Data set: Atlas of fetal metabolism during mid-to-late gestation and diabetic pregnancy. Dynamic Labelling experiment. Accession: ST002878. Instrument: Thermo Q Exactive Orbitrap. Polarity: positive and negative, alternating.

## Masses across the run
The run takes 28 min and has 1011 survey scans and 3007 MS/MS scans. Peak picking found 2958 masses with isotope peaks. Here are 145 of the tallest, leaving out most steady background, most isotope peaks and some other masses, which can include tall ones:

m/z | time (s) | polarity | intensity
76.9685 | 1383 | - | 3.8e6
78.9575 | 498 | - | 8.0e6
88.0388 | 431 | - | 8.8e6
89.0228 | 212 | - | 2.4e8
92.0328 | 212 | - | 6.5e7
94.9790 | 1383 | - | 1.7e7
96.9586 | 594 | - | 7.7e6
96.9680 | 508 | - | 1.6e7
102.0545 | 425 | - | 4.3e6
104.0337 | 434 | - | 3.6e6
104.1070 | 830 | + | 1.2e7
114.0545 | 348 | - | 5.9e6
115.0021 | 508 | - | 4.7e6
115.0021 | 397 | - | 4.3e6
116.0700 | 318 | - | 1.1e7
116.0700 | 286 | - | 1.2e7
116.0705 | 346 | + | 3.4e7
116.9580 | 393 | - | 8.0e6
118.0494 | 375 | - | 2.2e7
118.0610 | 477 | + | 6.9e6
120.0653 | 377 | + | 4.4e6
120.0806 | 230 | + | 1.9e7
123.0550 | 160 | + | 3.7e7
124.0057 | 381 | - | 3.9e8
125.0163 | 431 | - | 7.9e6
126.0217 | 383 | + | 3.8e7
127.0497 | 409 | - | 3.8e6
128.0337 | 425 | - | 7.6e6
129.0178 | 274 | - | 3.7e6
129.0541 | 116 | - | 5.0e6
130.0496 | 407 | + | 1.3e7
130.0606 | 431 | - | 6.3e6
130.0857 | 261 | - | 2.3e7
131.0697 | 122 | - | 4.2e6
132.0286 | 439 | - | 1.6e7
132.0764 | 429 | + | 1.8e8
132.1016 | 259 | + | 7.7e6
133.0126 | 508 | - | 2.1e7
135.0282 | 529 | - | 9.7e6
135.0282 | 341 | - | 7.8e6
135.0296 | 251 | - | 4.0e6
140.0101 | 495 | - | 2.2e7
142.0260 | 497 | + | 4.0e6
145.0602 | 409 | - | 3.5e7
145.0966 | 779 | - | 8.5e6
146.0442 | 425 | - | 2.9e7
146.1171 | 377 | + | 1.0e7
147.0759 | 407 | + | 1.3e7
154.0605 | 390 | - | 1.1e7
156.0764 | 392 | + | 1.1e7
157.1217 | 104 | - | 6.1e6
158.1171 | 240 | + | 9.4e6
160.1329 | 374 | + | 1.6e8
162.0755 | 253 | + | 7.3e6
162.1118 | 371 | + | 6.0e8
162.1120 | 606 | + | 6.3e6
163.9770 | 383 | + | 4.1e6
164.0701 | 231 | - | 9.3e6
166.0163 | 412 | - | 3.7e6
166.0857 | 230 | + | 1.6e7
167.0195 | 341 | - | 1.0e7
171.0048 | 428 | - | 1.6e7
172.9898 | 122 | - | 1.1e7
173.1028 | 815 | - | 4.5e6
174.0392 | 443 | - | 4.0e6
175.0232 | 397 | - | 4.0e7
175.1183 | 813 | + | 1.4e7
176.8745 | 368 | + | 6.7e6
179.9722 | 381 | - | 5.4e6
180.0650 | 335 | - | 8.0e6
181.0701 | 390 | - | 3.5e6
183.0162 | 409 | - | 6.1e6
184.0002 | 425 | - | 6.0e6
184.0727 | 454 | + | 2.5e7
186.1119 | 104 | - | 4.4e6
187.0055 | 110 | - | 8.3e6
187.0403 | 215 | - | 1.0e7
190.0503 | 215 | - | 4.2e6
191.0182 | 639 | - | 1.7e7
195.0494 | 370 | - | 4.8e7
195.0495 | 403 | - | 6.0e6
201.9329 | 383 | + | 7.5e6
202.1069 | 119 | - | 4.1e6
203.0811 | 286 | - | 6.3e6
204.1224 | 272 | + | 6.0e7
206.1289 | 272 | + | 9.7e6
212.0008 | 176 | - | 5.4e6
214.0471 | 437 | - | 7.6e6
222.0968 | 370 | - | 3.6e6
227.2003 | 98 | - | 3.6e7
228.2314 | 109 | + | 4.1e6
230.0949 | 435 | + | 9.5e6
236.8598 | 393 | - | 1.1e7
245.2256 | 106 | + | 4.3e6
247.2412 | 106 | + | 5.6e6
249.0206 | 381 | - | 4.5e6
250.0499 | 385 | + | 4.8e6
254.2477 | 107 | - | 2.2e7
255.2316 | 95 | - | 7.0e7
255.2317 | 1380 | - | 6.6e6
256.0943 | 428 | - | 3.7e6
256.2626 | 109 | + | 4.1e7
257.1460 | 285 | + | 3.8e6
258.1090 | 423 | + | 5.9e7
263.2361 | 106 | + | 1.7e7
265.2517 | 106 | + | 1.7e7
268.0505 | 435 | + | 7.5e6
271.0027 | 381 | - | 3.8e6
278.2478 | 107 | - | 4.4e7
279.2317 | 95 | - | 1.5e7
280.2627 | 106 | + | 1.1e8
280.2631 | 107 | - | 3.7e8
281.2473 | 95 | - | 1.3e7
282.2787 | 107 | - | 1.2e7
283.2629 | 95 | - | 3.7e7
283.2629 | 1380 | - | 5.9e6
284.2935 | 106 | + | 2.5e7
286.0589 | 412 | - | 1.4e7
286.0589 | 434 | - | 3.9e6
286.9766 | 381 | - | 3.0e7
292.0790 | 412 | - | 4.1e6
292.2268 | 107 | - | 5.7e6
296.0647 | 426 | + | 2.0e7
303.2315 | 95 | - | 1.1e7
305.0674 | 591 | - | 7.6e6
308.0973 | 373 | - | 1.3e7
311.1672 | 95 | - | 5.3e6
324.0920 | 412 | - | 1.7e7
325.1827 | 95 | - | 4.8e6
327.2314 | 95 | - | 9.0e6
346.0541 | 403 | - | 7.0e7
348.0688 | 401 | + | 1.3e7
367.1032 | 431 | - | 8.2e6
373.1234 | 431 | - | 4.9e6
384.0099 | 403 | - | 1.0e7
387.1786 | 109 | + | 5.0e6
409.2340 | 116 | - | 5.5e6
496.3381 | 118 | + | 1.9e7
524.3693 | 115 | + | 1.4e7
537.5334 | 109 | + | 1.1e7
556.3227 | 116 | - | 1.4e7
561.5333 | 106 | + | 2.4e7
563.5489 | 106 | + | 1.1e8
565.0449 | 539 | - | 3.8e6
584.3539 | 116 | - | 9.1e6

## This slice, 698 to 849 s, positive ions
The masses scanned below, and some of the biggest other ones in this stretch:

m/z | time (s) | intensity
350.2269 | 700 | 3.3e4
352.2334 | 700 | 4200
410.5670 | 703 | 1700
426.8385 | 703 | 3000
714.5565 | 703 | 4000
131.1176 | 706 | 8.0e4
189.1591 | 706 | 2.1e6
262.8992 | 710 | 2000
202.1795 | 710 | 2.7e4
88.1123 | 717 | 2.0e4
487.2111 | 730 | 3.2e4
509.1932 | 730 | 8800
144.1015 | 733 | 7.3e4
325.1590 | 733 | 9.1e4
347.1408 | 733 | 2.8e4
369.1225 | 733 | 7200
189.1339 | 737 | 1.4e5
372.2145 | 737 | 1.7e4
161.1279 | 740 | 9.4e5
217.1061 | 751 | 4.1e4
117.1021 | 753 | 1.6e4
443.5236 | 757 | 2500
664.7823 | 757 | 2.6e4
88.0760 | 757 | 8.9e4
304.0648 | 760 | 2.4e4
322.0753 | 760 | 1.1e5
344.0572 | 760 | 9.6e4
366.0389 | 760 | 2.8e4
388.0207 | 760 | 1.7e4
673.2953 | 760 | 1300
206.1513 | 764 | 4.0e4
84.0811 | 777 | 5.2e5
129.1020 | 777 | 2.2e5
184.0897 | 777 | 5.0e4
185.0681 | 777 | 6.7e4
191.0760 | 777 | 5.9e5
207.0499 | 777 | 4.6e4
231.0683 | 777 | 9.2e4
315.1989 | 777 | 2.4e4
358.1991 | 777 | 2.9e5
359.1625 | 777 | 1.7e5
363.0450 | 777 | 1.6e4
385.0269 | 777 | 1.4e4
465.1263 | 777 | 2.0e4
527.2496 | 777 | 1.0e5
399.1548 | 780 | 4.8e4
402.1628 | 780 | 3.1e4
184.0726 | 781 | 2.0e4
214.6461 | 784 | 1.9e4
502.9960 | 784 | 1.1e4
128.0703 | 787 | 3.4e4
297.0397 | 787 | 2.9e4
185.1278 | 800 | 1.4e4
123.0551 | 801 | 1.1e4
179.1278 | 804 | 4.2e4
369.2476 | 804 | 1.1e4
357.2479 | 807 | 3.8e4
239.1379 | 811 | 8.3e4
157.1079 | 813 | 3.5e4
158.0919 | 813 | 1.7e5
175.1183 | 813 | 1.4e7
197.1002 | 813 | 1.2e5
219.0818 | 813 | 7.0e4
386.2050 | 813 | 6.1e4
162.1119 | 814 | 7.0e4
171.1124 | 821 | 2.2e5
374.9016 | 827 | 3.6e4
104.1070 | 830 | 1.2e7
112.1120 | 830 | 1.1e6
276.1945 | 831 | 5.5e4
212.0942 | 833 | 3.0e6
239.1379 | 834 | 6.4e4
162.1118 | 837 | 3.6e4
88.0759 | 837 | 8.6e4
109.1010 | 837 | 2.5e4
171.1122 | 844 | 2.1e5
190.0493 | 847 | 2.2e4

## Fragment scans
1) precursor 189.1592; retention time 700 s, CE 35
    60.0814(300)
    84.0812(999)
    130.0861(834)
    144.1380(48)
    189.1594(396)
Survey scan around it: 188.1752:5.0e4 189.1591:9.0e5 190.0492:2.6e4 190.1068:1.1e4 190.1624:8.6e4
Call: Ion formula C9H21N2O2+; adduct and structure open. Class: Carboxylic acids and derivatives.
Annotated peaks: 189.1594: C9H21N2O2+ (precursor); 144.1380: C8H18NO+ (CH3NO lost); 130.0861: C6H12NO2+ (C3H9N lost); 84.0812: C5H10N+ (C4H11NO2 lost); 60.0814: C3H10N+ (C6H11NO2 lost)

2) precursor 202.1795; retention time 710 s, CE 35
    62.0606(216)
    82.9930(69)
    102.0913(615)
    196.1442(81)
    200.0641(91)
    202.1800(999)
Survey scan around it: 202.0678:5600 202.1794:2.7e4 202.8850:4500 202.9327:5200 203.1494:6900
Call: [M+H]+ of C11H23NO2, probably 4-Hydroxy-1-(2-hydroxyethyl)-2,2,6,6-tetramethylpiperidine, CC1(C)CC(O)CC(C)(C)N1CCO.
Annotated peaks: 202.1800: C11H24NO2+ (precursor); 102.0913: C5H12NO+ (C6H12O lost); 62.0606: C2H8NO+ (C9H16O lost)
Candidates for C11H23NO2 [M+H]+, with the chance of each: 4-Hydroxy-1-(2-hydroxyethyl)-2,2,6,6-tetramethylpiperidine, CC1(C)CC(O)CC(C)(C)N1CCO, p=0.77; something else, p=0.23

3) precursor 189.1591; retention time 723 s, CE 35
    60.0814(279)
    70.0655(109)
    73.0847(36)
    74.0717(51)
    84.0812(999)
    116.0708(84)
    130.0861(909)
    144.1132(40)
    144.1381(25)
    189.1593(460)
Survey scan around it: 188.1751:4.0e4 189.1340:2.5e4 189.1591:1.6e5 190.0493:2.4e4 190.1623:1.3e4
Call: Ion formula C9H21N2O2+; adduct and structure open.
Annotated peaks: 189.1593: C9H21N2O2+ (precursor); 130.0861: C6H12NO2+ (C3H9N lost); 116.0708: C5H10NO2+ (C4H11N lost); 84.0812: C5H10N+ (C4H11NO2 lost); 70.0655: C4H8N+ (C5H13NO2 lost); 60.0814: C3H10N+ (C6H11NO2 lost)

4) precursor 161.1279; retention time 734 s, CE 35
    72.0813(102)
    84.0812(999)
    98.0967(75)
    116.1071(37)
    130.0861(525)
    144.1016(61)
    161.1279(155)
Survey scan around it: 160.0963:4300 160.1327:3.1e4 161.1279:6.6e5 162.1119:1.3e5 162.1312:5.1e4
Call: [M+H]+ of N-Methyllysine (C7H16N2O2); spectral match. C(CCCNC)C(N)C(=O)O.
Annotated peaks: 161.1279: C7H17N2O2+ (precursor); 144.1016: C7H14NO2+ (NH3 lost); 130.0861: C6H12NO2+ (CH5N lost); 116.1071: C6H14NO+ (CH3NO lost); 98.0967: C6H12N+ (CH5NO2 lost); 84.0812: C5H10N+ (C2H7NO2 lost)

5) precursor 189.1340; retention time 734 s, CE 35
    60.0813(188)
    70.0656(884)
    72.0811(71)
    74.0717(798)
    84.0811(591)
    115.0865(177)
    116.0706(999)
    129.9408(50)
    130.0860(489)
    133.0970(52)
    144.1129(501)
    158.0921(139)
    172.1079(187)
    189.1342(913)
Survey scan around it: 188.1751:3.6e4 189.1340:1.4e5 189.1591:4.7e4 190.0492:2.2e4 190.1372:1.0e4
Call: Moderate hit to Targinine, CNC(=N)NCCCC(N)C(=O)O; C7H16N4O2 as [M+H]+. The formula is firmer than the structure.
Annotated peaks: 189.1342: C7H17N4O2+ (precursor); 172.1079: C7H14N3O2+ (NH3 lost); 158.0921: C6H12N3O2+ (CH5N lost); 144.1129: C6H14N3O+ (CH3NO lost); 133.0970: C5H13N2O2+ (C2H4N2 lost); 116.0706: C5H10NO2+ (C2H7N3 lost); 115.0865: C5H11N2O+ (C2H6N2O lost); 72.0811: C4H10N+ (C3H7N3O2 lost); 70.0656: C4H8N+ (C3H9N3O2 lost)

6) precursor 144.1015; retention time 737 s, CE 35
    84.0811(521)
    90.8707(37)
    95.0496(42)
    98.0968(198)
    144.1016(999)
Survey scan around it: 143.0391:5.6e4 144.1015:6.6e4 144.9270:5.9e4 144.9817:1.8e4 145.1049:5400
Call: Ion formula C7H14NO2+; adduct and structure open.
Annotated peaks: 144.1016: C7H14NO2+ (precursor); 98.0968: C6H12N+ (CH2O2 lost); 95.0496: C6H7O+; 84.0811: C5H10N+ (C2H4O2 lost)

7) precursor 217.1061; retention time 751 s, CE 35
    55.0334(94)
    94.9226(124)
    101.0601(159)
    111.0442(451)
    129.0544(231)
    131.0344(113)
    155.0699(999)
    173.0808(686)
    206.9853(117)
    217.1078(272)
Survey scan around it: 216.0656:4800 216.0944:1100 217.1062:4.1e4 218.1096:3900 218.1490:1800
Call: Likely formula C10H16O5 ([M+H]+, ion C10H17O5+).
Annotated peaks: 217.1078: C10H17O5+ (precursor); 173.0808: C8H13O4+ (C2H4O lost); 155.0699: C8H11O3+ (C2H6O2 lost); 131.0344: C5H7O4+ (C5H10O lost); 129.0544: C6H9O3+ (C4H8O2 lost); 111.0442: C6H7O2+ (C4H10O3 lost); 101.0601: C5H9O2+ (C5H8O3 lost)

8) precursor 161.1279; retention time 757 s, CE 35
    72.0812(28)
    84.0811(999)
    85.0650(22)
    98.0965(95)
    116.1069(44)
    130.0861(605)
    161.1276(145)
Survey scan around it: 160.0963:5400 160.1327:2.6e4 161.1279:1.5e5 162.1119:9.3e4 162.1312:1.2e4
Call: [M+H]+, C7H16N2O2, CNCCCCC(N)C(=O)O, N-Methyllysine [level 2].
Annotated peaks: 161.1276: C7H17N2O2+ (precursor); 130.0861: C6H12NO2+ (CH5N lost); 116.1069: C6H14NO+ (CH3NO lost); 98.0965: C6H12N+ (CH5NO2 lost); 85.0650: C5H9O+ (C2H8N2O lost); 84.0811: C5H10N+ (C2H7NO2 lost)

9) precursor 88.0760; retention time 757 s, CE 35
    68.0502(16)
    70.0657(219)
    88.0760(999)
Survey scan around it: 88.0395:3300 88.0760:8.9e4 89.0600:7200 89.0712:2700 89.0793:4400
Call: Likely formula C4H9NO ([M+H]+, ion C4H10NO+).
Annotated peaks: 88.0760: C4H10NO+ (precursor); 70.0657: C4H8N+ (H2O lost)
Candidates, with the chance of each: 2-(1-Aziridinyl)ethanol, OCCN1CC1 as [M+H]+, p=0.09; Morpholine, C1COCCN1 as [M+H]+, p=0.06; Diethanolamine, OCCNCCO as [M+H-H2O]+, p=0.05; pyrrolidin-3-ol, OC1CCNC1 as [M+H]+, p=0.04; something else, p=0.76

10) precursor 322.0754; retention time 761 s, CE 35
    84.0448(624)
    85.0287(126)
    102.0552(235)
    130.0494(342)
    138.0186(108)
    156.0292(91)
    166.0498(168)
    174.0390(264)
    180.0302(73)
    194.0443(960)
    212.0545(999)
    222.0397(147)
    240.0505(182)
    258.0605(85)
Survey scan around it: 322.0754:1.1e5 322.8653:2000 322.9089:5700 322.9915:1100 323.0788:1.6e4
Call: Likely formula C11H15NO10 ([M+H]+, ion C11H16NO10+).
Annotated peaks: 258.0605: C10H12NO7+ (CH2O2 + H2O lost); 240.0505: C10H10NO6+; 222.0397: C10H8NO5+; 212.0545: C9H10NO5+ (C2H6O5 lost); 194.0443: C9H8NO4+; 174.0390: C6H8NO5+ (C5H8O5 lost); 166.0498: C8H8NO3+ (C3H8O7 lost); 156.0292: C6H6NO4+ (C5H10O6 lost); 138.0186: C6H4NO3+ (C5H12O7 lost); 130.0494: C5H8NO3+ (C6H8O7 lost); 102.0552: C4H8NO2+; 85.0287: C4H5O2+; 84.0448: C4H6NO+

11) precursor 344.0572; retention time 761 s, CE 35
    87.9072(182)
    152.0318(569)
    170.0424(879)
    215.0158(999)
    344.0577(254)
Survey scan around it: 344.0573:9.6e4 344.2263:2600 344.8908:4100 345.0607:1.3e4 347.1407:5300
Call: Appears at about the same time as scan 10, and the two masses fit one molecule, C11H15NO10, as [M+H]+ there and [M+Na]+ here. That would make the ion C11H15NNaO10+.
Annotated peaks: 344.0577: C11H15NNaO10+ (precursor); 215.0158: C6H8NaO7+ (C5H7NO3 lost); 170.0424: C5H9NNaO4+ (C6H6O6 lost); 152.0318: C5H7NNaO3+ (C6H8O7 lost)
Candidates for C11H15NO10 [M+Na]+, with the chance of each: O=C(O)CCC(NC(=O)CC(O)(CC(=O)O)C(=O)O)C(=O)O, p=0.16; O=C(O)CCC(NC(=O)C(O)(CC(=O)O)CC(=O)O)C(=O)O, p=0.05; NC(CCC(=O)OC(CC(=O)O)(CC(=O)O)C(=O)O)C(=O)O, p=0.05; NC(CCC(=O)O)C(=O)OC(CC(=O)O)(CC(=O)O)C(=O)O, p=0.04; something else, p=0.70

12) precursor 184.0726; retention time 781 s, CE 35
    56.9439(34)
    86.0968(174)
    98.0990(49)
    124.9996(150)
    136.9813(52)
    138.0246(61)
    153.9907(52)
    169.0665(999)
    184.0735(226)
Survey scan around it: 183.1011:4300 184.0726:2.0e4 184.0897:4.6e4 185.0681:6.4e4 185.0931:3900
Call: Ion formula C5H15NO4P+; adduct and structure open. A better scan would help confirm this. The spectrum may be mixed.

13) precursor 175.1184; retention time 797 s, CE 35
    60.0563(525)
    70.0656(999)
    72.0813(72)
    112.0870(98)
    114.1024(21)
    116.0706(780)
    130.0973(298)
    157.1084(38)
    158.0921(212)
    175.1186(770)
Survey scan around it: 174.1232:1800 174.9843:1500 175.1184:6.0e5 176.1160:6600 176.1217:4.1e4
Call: C6H14N4O2, seen as [M+H]+. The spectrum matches Arginine, N=C(N)NCCCC(N)C(=O)O (MSI level 2).
Annotated peaks: 175.1186: C6H15N4O2+ (precursor); 158.0921: C6H12N3O2+ (NH3 lost); 157.1084: C6H13N4O+ (H2O lost); 130.0973: C5H12N3O+ (CH3NO lost); 116.0706: C5H10NO2+ (piece *CCCC(N)C(=O)O); 114.1024: C5H12N3+ (CH3NO2 lost); 112.0870: C5H10N3+ (CH5NO2 lost); 72.0813: C4H10N+ (C2H5N3O2 lost); 70.0656: C4H8N+ (C2H7N3O2 lost)

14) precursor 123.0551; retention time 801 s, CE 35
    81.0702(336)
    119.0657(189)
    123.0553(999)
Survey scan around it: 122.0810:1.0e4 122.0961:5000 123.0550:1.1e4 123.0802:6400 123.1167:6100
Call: Ion formula C6H7N2O+; adduct and structure open. A better scan would help confirm this. The spectrum may be mixed.

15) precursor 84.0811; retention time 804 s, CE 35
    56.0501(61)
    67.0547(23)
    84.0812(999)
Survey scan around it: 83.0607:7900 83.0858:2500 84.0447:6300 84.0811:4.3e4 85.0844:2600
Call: Ion formula C5H10N+; adduct and structure open.
Annotated peaks: 84.0812: C5H10N+ (precursor); 67.0547: C5H7+ (NH3 lost); 56.0501: C3H6N+ (C2H4 lost)
Candidates for C5H11NO [M+H-H2O]+, with the chance of each: Prolinol, OCC1CCCN1, p=0.17; something else, p=0.83

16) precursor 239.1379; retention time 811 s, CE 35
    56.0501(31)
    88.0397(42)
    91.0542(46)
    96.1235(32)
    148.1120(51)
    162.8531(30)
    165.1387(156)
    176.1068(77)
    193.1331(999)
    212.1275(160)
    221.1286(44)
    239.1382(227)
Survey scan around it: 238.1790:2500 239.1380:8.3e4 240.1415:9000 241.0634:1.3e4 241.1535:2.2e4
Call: Ion formula C12H19N2O3+; adduct and structure open.
Annotated peaks: 239.1382: C12H19N2O3+ (precursor); 221.1286: C12H17N2O2+ (H2O lost); 212.1275: C11H18NO3+ (HCN lost); 193.1331: C11H17N2O+ (CH2O2 lost); 176.1068: C11H14NO+ (CH5NO2 lost); 165.1387: C10H17N2+ (C2H2O3 lost); 148.1120: C10H14N+ (C2H5NO3 lost); 91.0542: C7H7+ (C5H12N2O3 lost); 88.0397: C3H6NO2+ (C9H13NO lost)
Candidates for C12H18N2O3 [M+H]+, with the chance of each: O=C(O)C1C2CNCC(C2)C2CCCC(=O)N21, p=0.04; 2-amino-6-(2-formyl-5-methylpyrrol-1-yl)hexanoic acid, Cc1ccc(C=O)n1CCCCC(N)C(=O)O (in silico), p=0.04; O=C(O)C1CC2(CN1)CC1(CCCC1)NC2=O, p=0.03; something else, p=0.89

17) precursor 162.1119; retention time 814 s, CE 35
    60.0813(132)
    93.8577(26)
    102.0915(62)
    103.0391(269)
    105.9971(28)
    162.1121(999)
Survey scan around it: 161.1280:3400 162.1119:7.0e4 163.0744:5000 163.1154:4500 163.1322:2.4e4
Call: Ion formula C7H16NO3+; adduct and structure open.
Annotated peaks: 162.1121: C7H16NO3+ (precursor); 103.0391: C4H7O3+ (C3H9N lost); 102.0915: C5H12NO+ (C2H4O2 lost); 60.0813: C3H10N+ (C4H6O3 lost)

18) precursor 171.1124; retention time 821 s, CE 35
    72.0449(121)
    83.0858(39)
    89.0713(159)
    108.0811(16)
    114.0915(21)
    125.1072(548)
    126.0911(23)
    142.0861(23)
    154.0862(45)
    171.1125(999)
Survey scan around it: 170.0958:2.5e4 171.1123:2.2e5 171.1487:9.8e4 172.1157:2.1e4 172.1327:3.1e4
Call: Ion formula C8H15N2O2+; adduct and structure open.
Annotated peaks: 171.1125: C8H15N2O2+ (precursor); 154.0862: C8H12NO2+ (NH3 lost); 142.0861: C7H12NO2+ (CH3N lost); 126.0911: C7H12NO+ (CH3NO lost); 125.1072: C7H13N2+ (CH2O2 lost); 89.0713: C3H9N2O+ (C5H6O lost); 83.0858: C6H11+ (C2H4N2O2 lost); 72.0449: C3H6NO+ (C5H9NO lost)

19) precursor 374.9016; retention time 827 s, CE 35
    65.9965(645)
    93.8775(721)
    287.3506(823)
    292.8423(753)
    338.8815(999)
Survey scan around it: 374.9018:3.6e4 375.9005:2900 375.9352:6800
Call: Ion formula probably C8H10BrO8P2+. Some main peaks are unassigned, so the spectrum may be mixed.

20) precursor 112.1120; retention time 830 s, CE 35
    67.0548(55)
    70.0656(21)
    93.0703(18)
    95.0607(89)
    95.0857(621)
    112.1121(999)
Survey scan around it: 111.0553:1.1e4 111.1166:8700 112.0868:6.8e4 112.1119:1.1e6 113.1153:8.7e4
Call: Ion formula C7H14N+; adduct and structure open.
Annotated peaks: 112.1121: C7H14N+ (precursor); 95.0857: C7H11+ (NH3 lost); 67.0548: C5H7+ (C2H7N lost)

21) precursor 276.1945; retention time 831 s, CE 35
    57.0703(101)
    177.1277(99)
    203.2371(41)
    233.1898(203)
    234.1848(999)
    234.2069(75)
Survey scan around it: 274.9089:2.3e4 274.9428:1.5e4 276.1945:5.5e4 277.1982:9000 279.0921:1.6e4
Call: Ion formula C17H26NO2+; adduct and structure open.
Annotated peaks: 234.1848: C15H24NO+ (C2H2O lost); 233.1898: C16H25O+ (HNCO lost); 177.1277: C12H17O+ (C5H9NO lost); 57.0703: C4H9+

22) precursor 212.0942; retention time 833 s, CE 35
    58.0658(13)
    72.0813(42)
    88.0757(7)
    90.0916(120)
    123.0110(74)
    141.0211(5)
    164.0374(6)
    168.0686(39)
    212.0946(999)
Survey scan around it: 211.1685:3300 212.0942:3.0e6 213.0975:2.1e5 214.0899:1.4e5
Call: Ion formula C7H18NO4S+; adduct and structure open. Class: Organic sulfonic acids and derivatives.
Annotated peaks: 212.0946: C7H18NO4S+ (precursor); 168.0686: C5H14NO3S+ (C2H4O lost); 164.0374: C5H10NO3S+; 141.0211: C3H9O4S+ (C4H9N lost); 123.0110: C3H7O3S+ (C4H11NO lost); 90.0916: C4H12NO+ (C3H6O3S lost); 88.0757: C4H10NO+ (C3H8O3S lost); 72.0813: C4H10N+ (C3H8O4S lost); 58.0658: C3H8N+ (C4H10O4S lost)

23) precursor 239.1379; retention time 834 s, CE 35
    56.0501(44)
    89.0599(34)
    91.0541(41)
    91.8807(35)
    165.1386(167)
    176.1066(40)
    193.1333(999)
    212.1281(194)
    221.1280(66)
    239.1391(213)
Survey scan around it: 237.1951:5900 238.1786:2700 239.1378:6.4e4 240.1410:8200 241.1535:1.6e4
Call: Ion formula C12H19N2O3+; adduct and structure open. Class: Carboxylic acids and derivatives.
Annotated peaks: 239.1391: C12H19N2O3+ (precursor); 221.1280: C12H17N2O2+ (H2O lost); 212.1281: C11H18NO3+ (HCN lost); 193.1333: C11H17N2O+ (CH2O2 lost); 165.1386: C10H17N2+ (C2H2O3 lost); 91.0541: C7H7+ (C5H12N2O3 lost); 56.0501: C3H6N+ (C9H13NO3 lost)
Candidates for C12H18N2O3 [M+H]+, with the chance of each: O=C(O)C1C2CNCC(C2)C2CCCC(=O)N21, p=0.04; 2-amino-6-(2-formyl-5-methylpyrrol-1-yl)hexanoic acid, Cc1ccc(C=O)n1CCCCC(N)C(=O)O (in silico), p=0.04; O=C(O)C1CC2(CN1)CC1(CCCC1)NC2=O, p=0.03; something else, p=0.89

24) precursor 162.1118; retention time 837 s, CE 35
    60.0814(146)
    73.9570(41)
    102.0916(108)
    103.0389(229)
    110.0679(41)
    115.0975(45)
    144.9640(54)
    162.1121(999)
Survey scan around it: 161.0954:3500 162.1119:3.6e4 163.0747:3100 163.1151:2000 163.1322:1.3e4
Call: Ion formula C7H16NO3+; adduct and structure open.
Annotated peaks: 162.1121: C7H16NO3+ (precursor); 103.0389: C4H7O3+ (C3H9N lost); 102.0916: C5H12NO+ (C2H4O2 lost); 60.0814: C3H10N+ (C4H6O3 lost)

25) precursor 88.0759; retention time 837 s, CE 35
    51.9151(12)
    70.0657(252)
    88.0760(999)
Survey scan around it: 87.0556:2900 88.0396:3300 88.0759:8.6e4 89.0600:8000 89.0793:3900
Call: Likely formula C4H9NO ([M+H]+, ion C4H10NO+). A better scan would help confirm this.
Annotated peaks: 88.0760: C4H10NO+ (precursor); 70.0657: C4H8N+ (H2O lost)
Candidates, with the chance of each: 2-(1-Aziridinyl)ethanol, OCCN1CC1 as [M+H]+, p=0.16; Morpholine, C1COCCN1 as [M+H]+, p=0.06; Diethanolamine, OCCNCCO as [M+H-H2O]+, p=0.05; pyrrolidin-3-ol, OC1CCNC1 as [M+H]+, p=0.03; something else, p=0.70

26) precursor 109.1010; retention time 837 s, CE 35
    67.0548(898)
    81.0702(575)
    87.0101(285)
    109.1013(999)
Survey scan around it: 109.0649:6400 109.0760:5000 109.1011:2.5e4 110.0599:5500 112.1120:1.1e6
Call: Ion formula C8H13+; adduct and structure open.
Annotated peaks: 109.1013: C8H13+ (precursor); 81.0702: C6H9+ (C2H4 lost); 67.0548: C5H7+ (C3H6 lost)

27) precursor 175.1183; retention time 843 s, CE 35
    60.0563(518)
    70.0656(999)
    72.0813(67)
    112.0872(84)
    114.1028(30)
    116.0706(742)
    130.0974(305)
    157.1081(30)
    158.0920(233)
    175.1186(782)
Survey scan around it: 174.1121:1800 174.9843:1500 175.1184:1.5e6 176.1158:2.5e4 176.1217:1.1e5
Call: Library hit: Arginine; C6H14N4O2; [M+H]+; N=C(N)NCCCC(N)C(=O)O.
Annotated peaks: 175.1186: C6H15N4O2+ (precursor); 158.0920: C6H12N3O2+ (NH3 lost); 157.1081: C6H13N4O+ (H2O lost); 130.0974: C5H12N3O+ (CH3NO lost); 116.0706: C5H10NO2+ (piece *CCCC(N)C(=O)O); 114.1028: C5H12N3+ (CH3NO2 lost); 112.0872: C5H10N3+ (CH5NO2 lost); 72.0813: C4H10N+ (C2H5N3O2 lost); 70.0656: C4H8N+ (C2H7N3O2 lost)

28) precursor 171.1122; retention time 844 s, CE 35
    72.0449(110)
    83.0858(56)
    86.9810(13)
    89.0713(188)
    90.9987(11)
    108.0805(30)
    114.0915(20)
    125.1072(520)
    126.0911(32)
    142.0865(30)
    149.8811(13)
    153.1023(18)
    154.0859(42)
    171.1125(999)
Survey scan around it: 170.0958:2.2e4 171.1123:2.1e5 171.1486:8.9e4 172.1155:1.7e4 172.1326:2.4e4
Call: Ion formula C8H15N2O2+; adduct and structure open.
Annotated peaks: 171.1125: C8H15N2O2+ (precursor); 154.0859: C8H12NO2+ (NH3 lost); 142.0865: C7H12NO2+ (CH3N lost); 126.0911: C7H12NO+ (CH3NO lost); 125.1072: C7H13N2+ (CH2O2 lost); 108.0805: C7H10N+ (CH5NO2 lost); 89.0713: C3H9N2O+ (C5H6O lost); 83.0858: C6H11+ (C2H4N2O2 lost); 72.0449: C3H6NO+ (C5H9NO lost)

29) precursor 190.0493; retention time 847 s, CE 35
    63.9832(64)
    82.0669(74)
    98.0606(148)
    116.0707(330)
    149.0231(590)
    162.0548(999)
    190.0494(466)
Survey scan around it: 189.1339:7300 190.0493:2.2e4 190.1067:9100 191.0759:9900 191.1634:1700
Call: Ion formula probably C10H8NO3+.
Annotated peaks: 190.0494: C10H8NO3+ (precursor); 162.0548: C9H8NO2+ (CO lost); 149.0231: C8H5O3+ (C2H3N lost)

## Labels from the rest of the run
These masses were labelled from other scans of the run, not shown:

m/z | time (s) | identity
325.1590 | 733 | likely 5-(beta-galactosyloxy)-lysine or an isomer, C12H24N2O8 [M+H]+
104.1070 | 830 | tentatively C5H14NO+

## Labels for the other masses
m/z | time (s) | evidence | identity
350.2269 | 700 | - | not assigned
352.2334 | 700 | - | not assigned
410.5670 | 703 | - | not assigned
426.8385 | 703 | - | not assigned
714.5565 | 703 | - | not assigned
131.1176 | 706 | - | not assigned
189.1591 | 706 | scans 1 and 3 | C9H21N2O2+
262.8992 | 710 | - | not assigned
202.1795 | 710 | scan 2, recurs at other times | likely 4-Hydroxy-1-(2-hydroxyethyl)-2,2,6,6-tetramethylpiperidine, C11H23NO2 [M+H]+, usually a lab contaminant (perhaps background, or a peak's tail)
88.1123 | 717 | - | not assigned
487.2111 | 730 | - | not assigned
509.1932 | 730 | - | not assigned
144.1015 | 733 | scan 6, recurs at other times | C7H14NO2+ (perhaps background, or a peak's tail)
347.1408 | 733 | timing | probably [M+Na]+ of the molecule that gives 325.1590 (likely 5-(beta-galactosyloxy)-lysine or an isomer)
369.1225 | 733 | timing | probably [M+2Na-H]+ of the molecule that gives 325.1590 (likely 5-(beta-galactosyloxy)-lysine or an isomer)
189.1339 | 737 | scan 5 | tentatively Targinine or an isomer, C7H16N4O2 [M+H]+
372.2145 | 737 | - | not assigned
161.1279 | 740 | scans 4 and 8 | putatively N-Methyllysine, C7H16N2O2 [M+H]+
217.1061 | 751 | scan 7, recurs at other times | probably C10H16O5 [M+H]+ (perhaps background, or a peak's tail)
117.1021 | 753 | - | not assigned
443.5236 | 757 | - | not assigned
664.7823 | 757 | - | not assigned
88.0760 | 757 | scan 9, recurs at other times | probably C4H9NO [M+H]+ (perhaps background, or a peak's tail)
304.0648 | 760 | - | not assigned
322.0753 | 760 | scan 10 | probably C11H15NO10 [M+H]+
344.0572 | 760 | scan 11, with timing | probably [M+Na]+ of the molecule that gives 322.0753 (C11H15NO10)
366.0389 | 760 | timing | probably [M+2Na-H]+ of the molecule that gives 322.0753 (C11H15NO10)
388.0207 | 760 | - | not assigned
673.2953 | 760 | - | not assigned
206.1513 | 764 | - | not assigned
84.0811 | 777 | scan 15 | C5H10N+
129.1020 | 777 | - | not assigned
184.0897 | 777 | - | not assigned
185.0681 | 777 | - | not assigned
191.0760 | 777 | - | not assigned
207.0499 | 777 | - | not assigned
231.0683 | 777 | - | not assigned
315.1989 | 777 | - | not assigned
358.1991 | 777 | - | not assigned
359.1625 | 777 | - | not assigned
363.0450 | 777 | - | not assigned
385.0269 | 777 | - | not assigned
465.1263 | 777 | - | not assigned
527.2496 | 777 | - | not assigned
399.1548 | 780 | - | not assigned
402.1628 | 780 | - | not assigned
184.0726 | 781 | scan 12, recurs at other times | probably C5H15NO4P+ (the spectrum may be mixed) (perhaps background, or a peak's tail)
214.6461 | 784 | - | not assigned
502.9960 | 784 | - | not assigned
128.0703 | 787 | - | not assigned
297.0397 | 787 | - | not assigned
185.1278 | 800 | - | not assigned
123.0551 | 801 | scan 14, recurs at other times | probably C6H7N2O+ (the spectrum may be mixed) (perhaps background, or a peak's tail)
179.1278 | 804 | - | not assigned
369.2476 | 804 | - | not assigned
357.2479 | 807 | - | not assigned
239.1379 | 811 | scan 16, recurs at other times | C12H19N2O3+ (perhaps background, or a peak's tail)
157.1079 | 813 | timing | probably [M+H-H2O]+ of the molecule that gives 175.1183 (putatively Arginine)
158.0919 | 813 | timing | probably [M+H-NH3]+ of the molecule that gives 175.1183 (putatively Arginine)
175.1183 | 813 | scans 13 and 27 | putatively Arginine, C6H14N4O2 [M+H]+
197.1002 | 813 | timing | probably [M+Na]+ of the molecule that gives 175.1183 (putatively Arginine)
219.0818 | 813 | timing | probably [M+2Na-H]+ of the molecule that gives 175.1183 (putatively Arginine)
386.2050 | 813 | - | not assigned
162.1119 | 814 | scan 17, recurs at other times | C7H16NO3+ (perhaps background, or a peak's tail)
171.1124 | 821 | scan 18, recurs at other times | C8H15N2O2+ (perhaps background, or a peak's tail)
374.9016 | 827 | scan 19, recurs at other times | tentatively C8H10BrO8P2+ (the spectrum may be mixed) (perhaps background, or a peak's tail)
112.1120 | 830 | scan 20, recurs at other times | C7H14N+ (perhaps background, or a peak's tail)
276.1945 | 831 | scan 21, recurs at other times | C17H26NO2+ (perhaps background, or a peak's tail)
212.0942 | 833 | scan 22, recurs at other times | C7H18NO4S+ (perhaps background, or a peak's tail)
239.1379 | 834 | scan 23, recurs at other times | C12H19N2O3+ (perhaps background, or a peak's tail)
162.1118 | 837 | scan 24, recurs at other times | C7H16NO3+ (perhaps background, or a peak's tail)
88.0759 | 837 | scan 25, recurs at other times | probably C4H9NO [M+H]+ (perhaps background, or a peak's tail)
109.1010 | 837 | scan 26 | C8H13+
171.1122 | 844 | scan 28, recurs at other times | C8H15N2O2+ (perhaps background, or a peak's tail)
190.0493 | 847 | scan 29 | tentatively C10H8NO3+

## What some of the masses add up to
- At 733 s, 3 masses probably come from one molecule, likely 5-(beta-galactosyloxy)-lysine or an isomer (C12H24N2O8): 325.1590 [M+H]+, 347.1408 [M+Na]+ and 369.1225 [M+2Na-H]+.
- At 760 s, 3 masses probably come from one molecule, C11H15NO10: 322.0753 [M+H]+, 344.0572 [M+Na]+ and 366.0389 [M+2Na-H]+.
- At 813 s, 5 masses probably come from one molecule, putatively Arginine (C6H14N4O2): 175.1183 [M+H]+, 197.1002 [M+Na]+, 157.1079 [M+H-H2O]+, 219.0818 [M+2Na-H]+ and 158.0919 [M+H-NH3]+.